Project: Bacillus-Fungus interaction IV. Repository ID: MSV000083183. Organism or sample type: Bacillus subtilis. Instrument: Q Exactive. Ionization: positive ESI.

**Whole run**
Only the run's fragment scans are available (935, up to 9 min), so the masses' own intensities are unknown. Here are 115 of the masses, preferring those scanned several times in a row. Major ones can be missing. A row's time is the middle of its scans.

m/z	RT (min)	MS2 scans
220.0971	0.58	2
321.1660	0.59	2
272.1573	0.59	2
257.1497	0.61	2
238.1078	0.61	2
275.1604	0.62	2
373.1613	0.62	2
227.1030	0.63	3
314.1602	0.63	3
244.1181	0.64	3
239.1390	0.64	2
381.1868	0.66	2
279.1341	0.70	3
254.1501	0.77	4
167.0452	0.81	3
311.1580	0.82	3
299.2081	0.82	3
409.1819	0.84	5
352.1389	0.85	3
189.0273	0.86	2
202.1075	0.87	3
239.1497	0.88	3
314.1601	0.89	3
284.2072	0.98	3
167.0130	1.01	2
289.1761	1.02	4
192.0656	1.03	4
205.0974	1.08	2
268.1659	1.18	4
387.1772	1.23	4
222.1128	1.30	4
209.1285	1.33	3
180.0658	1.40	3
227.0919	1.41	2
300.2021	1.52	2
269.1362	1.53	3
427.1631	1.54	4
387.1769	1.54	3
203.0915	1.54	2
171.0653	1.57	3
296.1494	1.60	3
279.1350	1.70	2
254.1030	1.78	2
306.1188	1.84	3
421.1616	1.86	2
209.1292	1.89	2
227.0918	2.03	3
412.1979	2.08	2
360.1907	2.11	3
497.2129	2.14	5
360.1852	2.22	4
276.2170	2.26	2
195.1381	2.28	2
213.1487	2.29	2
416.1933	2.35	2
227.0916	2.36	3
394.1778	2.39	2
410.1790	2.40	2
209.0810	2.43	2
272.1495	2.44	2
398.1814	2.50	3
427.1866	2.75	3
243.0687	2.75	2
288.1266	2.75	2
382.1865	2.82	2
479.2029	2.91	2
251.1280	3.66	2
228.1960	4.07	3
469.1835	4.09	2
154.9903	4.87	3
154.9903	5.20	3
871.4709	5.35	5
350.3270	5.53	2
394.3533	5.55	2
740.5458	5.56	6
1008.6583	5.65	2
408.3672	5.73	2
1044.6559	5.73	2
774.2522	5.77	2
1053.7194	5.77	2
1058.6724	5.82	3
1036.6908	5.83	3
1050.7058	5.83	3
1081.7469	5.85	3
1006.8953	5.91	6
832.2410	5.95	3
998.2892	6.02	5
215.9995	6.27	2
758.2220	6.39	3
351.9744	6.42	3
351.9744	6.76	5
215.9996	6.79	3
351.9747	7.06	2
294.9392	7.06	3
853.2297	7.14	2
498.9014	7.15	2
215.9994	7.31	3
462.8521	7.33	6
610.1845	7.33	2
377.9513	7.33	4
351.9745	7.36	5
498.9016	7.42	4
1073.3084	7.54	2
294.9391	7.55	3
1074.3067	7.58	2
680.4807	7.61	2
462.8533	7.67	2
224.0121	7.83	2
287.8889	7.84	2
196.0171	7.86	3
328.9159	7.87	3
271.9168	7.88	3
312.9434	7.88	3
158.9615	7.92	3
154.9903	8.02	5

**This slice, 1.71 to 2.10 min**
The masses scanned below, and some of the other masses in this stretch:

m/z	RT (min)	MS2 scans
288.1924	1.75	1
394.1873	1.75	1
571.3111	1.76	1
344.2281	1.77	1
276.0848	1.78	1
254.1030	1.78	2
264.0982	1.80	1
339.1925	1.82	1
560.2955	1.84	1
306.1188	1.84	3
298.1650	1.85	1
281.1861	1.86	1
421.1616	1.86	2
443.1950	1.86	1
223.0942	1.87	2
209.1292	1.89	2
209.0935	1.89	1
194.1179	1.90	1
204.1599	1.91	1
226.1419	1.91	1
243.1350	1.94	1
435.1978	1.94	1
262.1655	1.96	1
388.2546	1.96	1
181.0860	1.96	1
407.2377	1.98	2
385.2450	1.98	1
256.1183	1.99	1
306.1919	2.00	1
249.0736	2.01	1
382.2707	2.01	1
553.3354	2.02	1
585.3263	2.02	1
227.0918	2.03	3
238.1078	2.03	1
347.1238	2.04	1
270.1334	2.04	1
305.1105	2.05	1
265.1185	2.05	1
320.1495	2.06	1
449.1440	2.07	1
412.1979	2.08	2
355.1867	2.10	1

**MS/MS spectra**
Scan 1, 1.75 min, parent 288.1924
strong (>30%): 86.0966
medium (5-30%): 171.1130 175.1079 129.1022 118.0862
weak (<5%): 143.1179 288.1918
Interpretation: Tentatively Ile-Gly-Val, CCC(C)C(N)C(=O)NCC(=O)NC(C(=O)O)C(C)C or a related isomer (C13H25N3O4, [M+H]+). Likely class: Polypeptides.
Fragment ions: m/z 86.0966 C5H12N+ | m/z 118.0862 C5H12NO2+ | m/z 129.1022 C6H13N2O+ | m/z 143.1179 C7H15N2O+ | m/z 171.1130 C8H15N2O2+ | m/z 175.1079 C7H15N2O3+ | m/z 288.1918 C13H26N3O4+ (precursor)

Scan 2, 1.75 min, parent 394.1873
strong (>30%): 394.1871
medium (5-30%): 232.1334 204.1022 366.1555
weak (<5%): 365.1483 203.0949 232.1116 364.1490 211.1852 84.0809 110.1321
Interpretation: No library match. Candidate ion formulas, none certain: C20H28NO7+ 0.50. Losses from the precursor: C2H4 to 366.1555, C6H10O5 to 232.1334. Low-mass fragments fit 84.0809 C5H10N+.

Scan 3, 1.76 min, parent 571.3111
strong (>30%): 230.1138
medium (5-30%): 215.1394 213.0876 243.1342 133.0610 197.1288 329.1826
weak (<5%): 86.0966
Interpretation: Likely formula C25H42N6O9 ([M+H]+, ion C25H43N6O9+). Likely class: Polypeptides.
Chance of each structure for C25H42N6O9 [M+H]+: CCC(C)C(NC(=O)C(N)CCC(=O)O)C(=O)NC(C(=O)N1CCCC1C(=O)NC(CC(N)=O)C(=O)O)C(C)C, p=0.49 | something else, p=0.51
Fragment ions: m/z 133.0610 C4H9N2O3+ | m/z 197.1288 C10H17N2O2+ | m/z 215.1394 C10H19N2O3+ | m/z 230.1138 C9H16N3O4+ | m/z 243.1342 C11H19N2O4+ | m/z 329.1826 C14H25N4O5+

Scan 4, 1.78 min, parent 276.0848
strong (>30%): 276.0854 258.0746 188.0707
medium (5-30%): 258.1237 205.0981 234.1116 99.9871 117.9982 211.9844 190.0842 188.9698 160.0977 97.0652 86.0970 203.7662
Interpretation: Ion formula probably C12H15NNaO5+.

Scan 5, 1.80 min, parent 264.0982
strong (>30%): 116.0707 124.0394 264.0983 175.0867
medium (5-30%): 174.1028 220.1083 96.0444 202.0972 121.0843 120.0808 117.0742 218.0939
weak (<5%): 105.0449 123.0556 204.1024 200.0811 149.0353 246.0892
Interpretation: Likely formula C12H13N3O4 ([M+H]+, ion C12H14N3O4+). Likely class: Carboxylic acids and derivatives.
Chance of each structure for C12H13N3O4 [M+H]+: O=C(NC(=O)N1CCCC1C(=O)O)c1ccccn1 (in silico), p=0.11 | something else, p=0.89
Fragment ions: m/z 96.0444 C5H6NO+ | m/z 105.0449 C6H5N2+ | m/z 116.0707 C5H10NO2+ | m/z 120.0808 C8H10N+ | m/z 124.0394 C6H6NO2+ | m/z 174.1028 C10H12N3+ | m/z 175.0867 C10H11N2O+ | m/z 202.0972 C11H12N3O+ | m/z 220.1083 C11H14N3O2+ | m/z 264.0983 C12H14N3O4+ (precursor)

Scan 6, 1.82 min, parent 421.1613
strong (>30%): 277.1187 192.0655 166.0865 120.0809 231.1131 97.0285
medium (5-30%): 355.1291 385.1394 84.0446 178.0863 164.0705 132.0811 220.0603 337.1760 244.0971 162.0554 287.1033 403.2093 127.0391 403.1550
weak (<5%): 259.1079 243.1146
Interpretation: Ion formula probably C20H25N2O8+.
Fragment ions: m/z 84.0446 C4H6NO+ | m/z 97.0285 C5H5O2+ | m/z 120.0809 C8H10N+ | m/z 127.0391 C6H7O3+ | m/z 132.0811 C9H10N+ | m/z 162.0554 C9H8NO2+ | m/z 164.0705 C9H10NO2+ | m/z 166.0865 C9H12NO2+ | m/z 178.0863 C10H12NO2+ | m/z 192.0655 C10H10NO3+ | m/z 220.0603 C11H10NO4+ | m/z 231.1131 C13H15N2O2+ | m/z 244.0971 C14H14NO3+ | m/z 259.1079 C14H15N2O3+ | m/z 277.1187 C14H17N2O4+ | m/z 287.1033 C15H15N2O4+ | m/z 337.1760 C17H25N2O5+ | m/z 355.1291 C19H19N2O5+ | m/z 385.1394 C20H21N2O6+

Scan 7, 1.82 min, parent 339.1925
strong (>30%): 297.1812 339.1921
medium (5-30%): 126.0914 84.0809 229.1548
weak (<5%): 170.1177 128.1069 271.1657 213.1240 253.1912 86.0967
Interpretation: Ion formula probably C17H27N2O5+. This ion alone may not settle the call.
Fragment ions: m/z 84.0809 C5H10N+ | m/z 126.0914 C7H12NO+ | m/z 229.1548 C11H21N2O3+ | m/z 297.1812 C15H25N2O4+ | m/z 339.1921 C17H27N2O5+ (precursor)

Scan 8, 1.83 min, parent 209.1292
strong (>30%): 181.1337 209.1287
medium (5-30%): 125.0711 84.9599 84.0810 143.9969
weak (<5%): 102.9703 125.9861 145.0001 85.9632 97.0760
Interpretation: Ion formula probably C11H17N2O2+. This ion alone may not settle the call.
Fragment ions: m/z 84.0810 C5H10N+ | m/z 125.0711 C6H9N2O+ | m/z 181.1337 C10H17N2O+ | m/z 209.1287 C11H17N2O2+ (precursor)

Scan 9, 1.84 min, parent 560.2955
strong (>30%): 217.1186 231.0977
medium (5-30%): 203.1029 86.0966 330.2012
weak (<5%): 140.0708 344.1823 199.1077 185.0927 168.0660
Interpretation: Likely formula C24H41N5O10 ([M+H]+, ion C24H42N5O10+). Likely class: Polypeptides.
Chance of each structure for C24H41N5O10 [M+H]+: CCC(C)C(NC(=O)C(CCC(=O)O)NC(=O)C(N)C(C)O)C(=O)N1CCCC1C(=O)NC(C(=O)O)C(C)O (in silico), p=0.12 | CC(C)CC(NC(=O)C(CCC(=O)O)NC(=O)C(N)C(C)O)C(=O)N1CCCC1C(=O)NC(C(=O)O)C(C)O (in silico), p=0.07 | something else, p=0.81
Fragment ions: m/z 86.0966 C5H12N+ | m/z 203.1029 C8H15N2O4+ | m/z 217.1186 C9H17N2O4+ | m/z 231.0977 C9H15N2O5+

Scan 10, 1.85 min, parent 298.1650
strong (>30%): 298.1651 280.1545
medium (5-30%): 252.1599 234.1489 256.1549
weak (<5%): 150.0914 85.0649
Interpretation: Likely formula C15H23NO5 ([M+H]+, ion C15H24NO5+).
Fragment ions: m/z 150.0914 C9H12NO+ | m/z 234.1489 C14H20NO2+ | m/z 252.1599 C14H22NO3+ | m/z 256.1549 C13H22NO4+ | m/z 280.1545 C15H22NO4+ | m/z 298.1651 C15H24NO5+ (precursor)

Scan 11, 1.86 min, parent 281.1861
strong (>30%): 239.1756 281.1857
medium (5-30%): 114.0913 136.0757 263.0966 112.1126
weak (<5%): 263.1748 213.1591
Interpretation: Likely formula C15H24N2O3 ([M+H]+, ion C15H25N2O3+).
Chance of each structure for C15H24N2O3 [M+H]+: CCCC12CN(C(C)=O)CC(C)(CN(C(C)=O)C1)C2=O, p=0.07 | CC(=O)N1CC2(C)CN(C(C)=O)CC(C(C)C)(C1)C2=O, p=0.05 | something else, p=0.88
Fragment ions: m/z 112.1126 C7H14N+ | m/z 114.0913 C6H12NO+ | m/z 136.0757 C8H10NO+ | m/z 239.1756 C13H23N2O2+ | m/z 263.1748 C15H23N2O2+ | m/z 281.1857 C15H25N2O3+ (precursor)

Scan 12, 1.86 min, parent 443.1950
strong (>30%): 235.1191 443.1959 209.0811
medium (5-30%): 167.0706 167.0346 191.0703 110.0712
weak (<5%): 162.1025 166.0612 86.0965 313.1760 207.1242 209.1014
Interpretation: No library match. Formula: undetermined. Low-mass fragments fit 167.0706 C9H11O3+, 110.0712 C5H8N3+.

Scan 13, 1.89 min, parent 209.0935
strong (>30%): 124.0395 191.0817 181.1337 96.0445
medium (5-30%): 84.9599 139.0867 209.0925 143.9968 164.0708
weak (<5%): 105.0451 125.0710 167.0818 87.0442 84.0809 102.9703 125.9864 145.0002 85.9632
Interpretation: Likely formula C10H12N2O3 ([M+H]+, ion C10H13N2O3+).
Fragment ions: m/z 87.0442 C4H7O2+ | m/z 96.0445 C5H6NO+ | m/z 105.0451 C6H5N2+ | m/z 124.0395 C6H6NO2+ | m/z 125.0710 C6H9N2O+ | m/z 139.0867 C7H11N2O+ | m/z 164.0708 C9H10NO2+ | m/z 167.0818 C8H11N2O2+ | m/z 191.0817 C10H11N2O2+ | m/z 209.0925 C10H13N2O3+ (precursor)

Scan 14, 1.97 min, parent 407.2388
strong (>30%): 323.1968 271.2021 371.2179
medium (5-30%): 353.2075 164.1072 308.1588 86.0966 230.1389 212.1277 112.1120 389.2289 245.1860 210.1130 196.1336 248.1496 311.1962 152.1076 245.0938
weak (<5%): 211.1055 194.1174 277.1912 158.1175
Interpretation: Likely formula C18H34N2O8 ([M+H]+, ion C18H35N2O8+). Likely class: Carboxylic acids and derivatives.
Fragment ions: m/z 86.0966 C5H12N+ | m/z 112.1120 C7H14N+ | m/z 152.1076 C9H14NO+ | m/z 164.1072 C10H14NO+ | m/z 194.1174 C11H16NO2+ | m/z 196.1336 C11H18NO2+ | m/z 210.1130 C11H16NO3+ | m/z 212.1277 C11H18NO3+ | m/z 230.1389 C11H20NO4+ | m/z 245.1860 C12H25N2O3+ | m/z 248.1496 C11H22NO5+ | m/z 271.2021 C14H27N2O3+ | m/z 277.1912 C16H25N2O2+ | m/z 311.1962 C16H27N2O4+ | m/z 323.1968 C17H27N2O4+ | m/z 353.2075 C18H29N2O5+ | m/z 371.2179 C18H31N2O6+ | m/z 389.2289 C18H33N2O7+

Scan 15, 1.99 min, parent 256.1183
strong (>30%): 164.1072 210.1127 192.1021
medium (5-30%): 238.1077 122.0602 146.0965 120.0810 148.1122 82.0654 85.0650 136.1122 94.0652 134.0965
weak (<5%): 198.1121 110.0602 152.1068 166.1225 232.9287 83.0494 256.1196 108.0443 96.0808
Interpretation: Likely formula C12H17NO5 ([M+H]+, ion C12H18NO5+).
Chance of each structure for C12H17NO5 [M+H]+: O=Cc1ccc(CO)n1CCCCC(O)C(=O)O (in silico), p=0.15 | something else, p=0.85
Fragment ions: m/z 82.0654 C5H8N+ | m/z 85.0650 C5H9O+ | m/z 94.0652 C6H8N+ | m/z 110.0602 C6H8NO+ | m/z 120.0810 C8H10N+ | m/z 122.0602 C7H8NO+ | m/z 134.0965 C9H12N+ | m/z 136.1122 C9H14N+ | m/z 146.0965 C10H12N+ | m/z 148.1122 C10H14N+ | m/z 164.1072 C10H14NO+ | m/z 192.1021 C11H14NO2+ | m/z 198.1121 C10H16NO3+ | m/z 210.1127 C11H16NO3+ | m/z 238.1077 C12H16NO4+ | m/z 256.1196 C12H18NO5+ (precursor)

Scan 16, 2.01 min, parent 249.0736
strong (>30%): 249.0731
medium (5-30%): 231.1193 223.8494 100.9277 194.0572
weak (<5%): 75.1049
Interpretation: Ion formula C11H14NaO5+; adduct and structure open. This ion alone may not settle the call.

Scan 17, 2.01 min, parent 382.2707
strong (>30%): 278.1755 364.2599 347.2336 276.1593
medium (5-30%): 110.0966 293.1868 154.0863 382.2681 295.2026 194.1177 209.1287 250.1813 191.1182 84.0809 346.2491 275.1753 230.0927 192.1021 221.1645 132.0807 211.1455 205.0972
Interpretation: Ion formula probably C20H36N3O4+.
Fragment ions: m/z 84.0809 C5H10N+ | m/z 110.0966 C7H12N+ | m/z 132.0807 C9H10N+ | m/z 154.0863 C8H12NO2+ | m/z 191.1182 C11H15N2O+ | m/z 192.1021 C11H14NO2+ | m/z 194.1177 C11H16NO2+ | m/z 205.0972 C11H13N2O2+ | m/z 209.1287 C11H17N2O2+ | m/z 221.1645 C13H21N2O+ | m/z 250.1813 C15H24NO2+ | m/z 278.1755 C16H24NO3+ | m/z 293.1868 C16H25N2O3+ | m/z 295.2026 C16H27N2O3+ | m/z 346.2491 C20H32N3O2+ | m/z 347.2336 C20H31N2O3+ | m/z 364.2599 C20H34N3O3+ | m/z 382.2681 C20H36N3O4+ (precursor)

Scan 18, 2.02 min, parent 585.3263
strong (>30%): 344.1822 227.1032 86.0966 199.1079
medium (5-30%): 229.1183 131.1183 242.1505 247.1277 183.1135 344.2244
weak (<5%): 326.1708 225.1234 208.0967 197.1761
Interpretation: Likely formula C26H44N6O9 ([M+H]+, ion C26H45N6O9+). Likely class: Carboxylic acids and derivatives.
Chance of each structure for C26H44N6O9 [M+H]+: CC(C)CC(N)C(=O)NC(CCC(N)=O)C(=O)N1CCCC1C(=O)NC(CCC(=O)O)C(=O)NC(C(=O)O)C(C)C (in silico), p=0.11 | CCC(C)C(N)C(=O)NC(CCC(N)=O)C(=O)N1CCCC1C(=O)NC(CCC(=O)O)C(=O)NC(C(=O)O)C(C)C (in silico), p=0.07 | something else, p=0.82
Fragment ions: m/z 86.0966 C5H12N+ | m/z 131.1183 C6H15N2O+ | m/z 183.1135 C9H15N2O2+ | m/z 199.1079 C9H15N2O3+ | m/z 225.1234 C11H17N2O3+ | m/z 229.1183 C10H17N2O4+ | m/z 242.1505 C11H20N3O3+ | m/z 326.1708 C15H24N3O5+ | m/z 344.1822 C15H26N3O6+

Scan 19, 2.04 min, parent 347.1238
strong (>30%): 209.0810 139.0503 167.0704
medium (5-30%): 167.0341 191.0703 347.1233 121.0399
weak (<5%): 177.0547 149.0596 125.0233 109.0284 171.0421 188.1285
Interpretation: Likely formula C17H18N2O6 ([M+H]+, ion C17H19N2O6+).
Fragment ions: m/z 121.0399 C6H5N2O+ | m/z 139.0503 C6H7N2O2+ | m/z 167.0341 C8H7O4+ | m/z 167.0704 C9H11O3+ | m/z 177.0547 C10H9O3+ | m/z 191.0703 C11H11O3+ | m/z 209.0810 C11H13O4+ | m/z 347.1233 C17H19N2O6+ (precursor)

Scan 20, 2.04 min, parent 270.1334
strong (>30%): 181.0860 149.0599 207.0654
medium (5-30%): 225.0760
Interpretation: Ion formula C13H20NO5+; adduct and structure open.
Fragment ions: m/z 149.0599 C9H9O2+ | m/z 181.0860 C10H13O3+ | m/z 207.0654 C11H11O4+ | m/z 225.0760 C11H13O5+

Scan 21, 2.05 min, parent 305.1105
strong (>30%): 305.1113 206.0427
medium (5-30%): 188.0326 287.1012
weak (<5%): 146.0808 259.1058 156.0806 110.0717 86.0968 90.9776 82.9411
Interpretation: Likely formula C13H18N2O5 ([M+Na]+, ion C13H18N2NaO5+). Likely class: Carboxylic acids and derivatives.
Chance of each structure for C13H18N2O5 [M+Na]+: Cc1cc(O)cc(=O)n1CC(=O)NC(C(=O)O)C(C)C, p=0.18 | something else, p=0.82
Fragment ions: m/z 86.0968 C5H12N+ | m/z 146.0808 C6H12NO3+ | m/z 156.0806 C11H10N+ | m/z 188.0326 C8H7NNaO3+ | m/z 206.0427 C8H9NNaO4+ | m/z 259.1058 C12H16N2NaO3+ | m/z 287.1012 C13H16N2NaO4+ | m/z 305.1113 C13H18N2NaO5+ (precursor)

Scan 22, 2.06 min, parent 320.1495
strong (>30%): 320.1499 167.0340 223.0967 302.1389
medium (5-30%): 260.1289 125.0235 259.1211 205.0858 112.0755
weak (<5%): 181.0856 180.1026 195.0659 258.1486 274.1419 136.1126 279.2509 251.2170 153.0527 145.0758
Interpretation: Likely formula C17H21NO5 ([M+H]+, ion C17H22NO5+).
Fragment ions: m/z 112.0755 C6H10NO+ | m/z 125.0235 C6H5O3+ | m/z 167.0340 C8H7O4+ | m/z 180.1026 C10H14NO2+ | m/z 181.0856 C10H13O3+ | m/z 195.0659 C10H11O4+ | m/z 205.0858 C12H13O3+ | m/z 223.0967 C12H15O4+ | m/z 259.1211 C15H17NO3+• | m/z 260.1289 C15H18NO3+ | m/z 302.1389 C17H20NO4+ | m/z 320.1499 C17H22NO5+ (precursor)

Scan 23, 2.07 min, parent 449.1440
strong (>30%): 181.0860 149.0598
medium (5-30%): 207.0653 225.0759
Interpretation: Level 4: C22H25O10+.
Fragment ions: m/z 149.0598 C9H9O2+ | m/z 181.0860 C10H13O3+ | m/z 207.0653 C11H11O4+ | m/z 225.0759 C11H13O5+

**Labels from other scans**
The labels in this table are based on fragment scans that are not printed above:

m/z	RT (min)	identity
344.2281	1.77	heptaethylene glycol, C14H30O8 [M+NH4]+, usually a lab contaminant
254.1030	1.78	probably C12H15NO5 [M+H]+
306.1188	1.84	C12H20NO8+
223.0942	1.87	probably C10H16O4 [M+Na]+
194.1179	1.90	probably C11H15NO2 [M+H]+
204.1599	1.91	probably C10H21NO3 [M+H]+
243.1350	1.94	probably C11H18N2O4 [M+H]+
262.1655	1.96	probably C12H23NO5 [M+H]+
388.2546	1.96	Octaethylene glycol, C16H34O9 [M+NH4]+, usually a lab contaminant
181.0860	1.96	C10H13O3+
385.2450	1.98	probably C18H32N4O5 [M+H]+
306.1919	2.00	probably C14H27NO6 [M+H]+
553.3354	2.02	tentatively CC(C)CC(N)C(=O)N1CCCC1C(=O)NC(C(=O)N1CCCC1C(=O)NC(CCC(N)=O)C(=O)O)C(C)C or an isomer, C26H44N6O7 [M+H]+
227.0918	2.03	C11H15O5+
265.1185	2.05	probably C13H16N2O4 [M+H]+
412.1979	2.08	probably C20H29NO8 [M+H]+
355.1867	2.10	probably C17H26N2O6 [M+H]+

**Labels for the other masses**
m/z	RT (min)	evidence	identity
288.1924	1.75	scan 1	tentatively Ile-Gly-Val or an isomer, C13H25N3O4 [M+H]+
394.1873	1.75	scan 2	unknown
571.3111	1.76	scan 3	probably C25H42N6O9 [M+H]+
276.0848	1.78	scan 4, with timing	probably [M+Na]+ of the molecule that gives 254.1030 (C12H15NO5)
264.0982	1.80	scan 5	probably C12H13N3O4 [M+H]+
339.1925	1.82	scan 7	tentatively C17H27N2O5+
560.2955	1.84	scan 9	probably C24H41N5O10 [M+H]+
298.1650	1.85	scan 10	probably C15H23NO5 [M+H]+
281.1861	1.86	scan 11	probably C15H24N2O3 [M+H]+
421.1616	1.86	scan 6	tentatively C20H25N2O8+
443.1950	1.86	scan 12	unknown
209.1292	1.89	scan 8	tentatively C11H17N2O2+
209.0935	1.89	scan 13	probably C10H12N2O3 [M+H]+
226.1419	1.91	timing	probably [M+Na]+ of the molecule that gives 204.1599 (C10H21NO3)
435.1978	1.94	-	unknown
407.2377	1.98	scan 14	probably C18H34N2O8 [M+H]+
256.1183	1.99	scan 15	probably C12H17NO5 [M+H]+
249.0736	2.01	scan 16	probably C11H14NaO5+
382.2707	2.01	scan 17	tentatively C20H36N3O4+
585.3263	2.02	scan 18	probably C26H44N6O9 [M+H]+
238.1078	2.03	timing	probably [M+H-H2O]+ of the molecule that gives 256.1183 (C12H17NO5)
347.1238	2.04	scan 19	probably C17H18N2O6 [M+H]+
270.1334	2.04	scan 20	C13H20NO5+
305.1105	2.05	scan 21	probably C13H18N2O5 [M+Na]+
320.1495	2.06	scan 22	probably C17H21NO5 [M+H]+
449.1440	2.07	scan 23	C22H25O10+

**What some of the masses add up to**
- At 1.78 min, 2 masses probably come from one molecule, C12H15NO5: 254.1030 [M+H]+ and 276.0848 [M+Na]+.
- At 1.91 min, 2 masses probably come from one molecule, C10H21NO3: 204.1599 [M+H]+ and 226.1419 [M+Na]+.
- At 1.99 min, 2 masses probably come from one molecule, C12H17NO5: 256.1183 [M+H]+ and 238.1078 [M+H-H2O]+.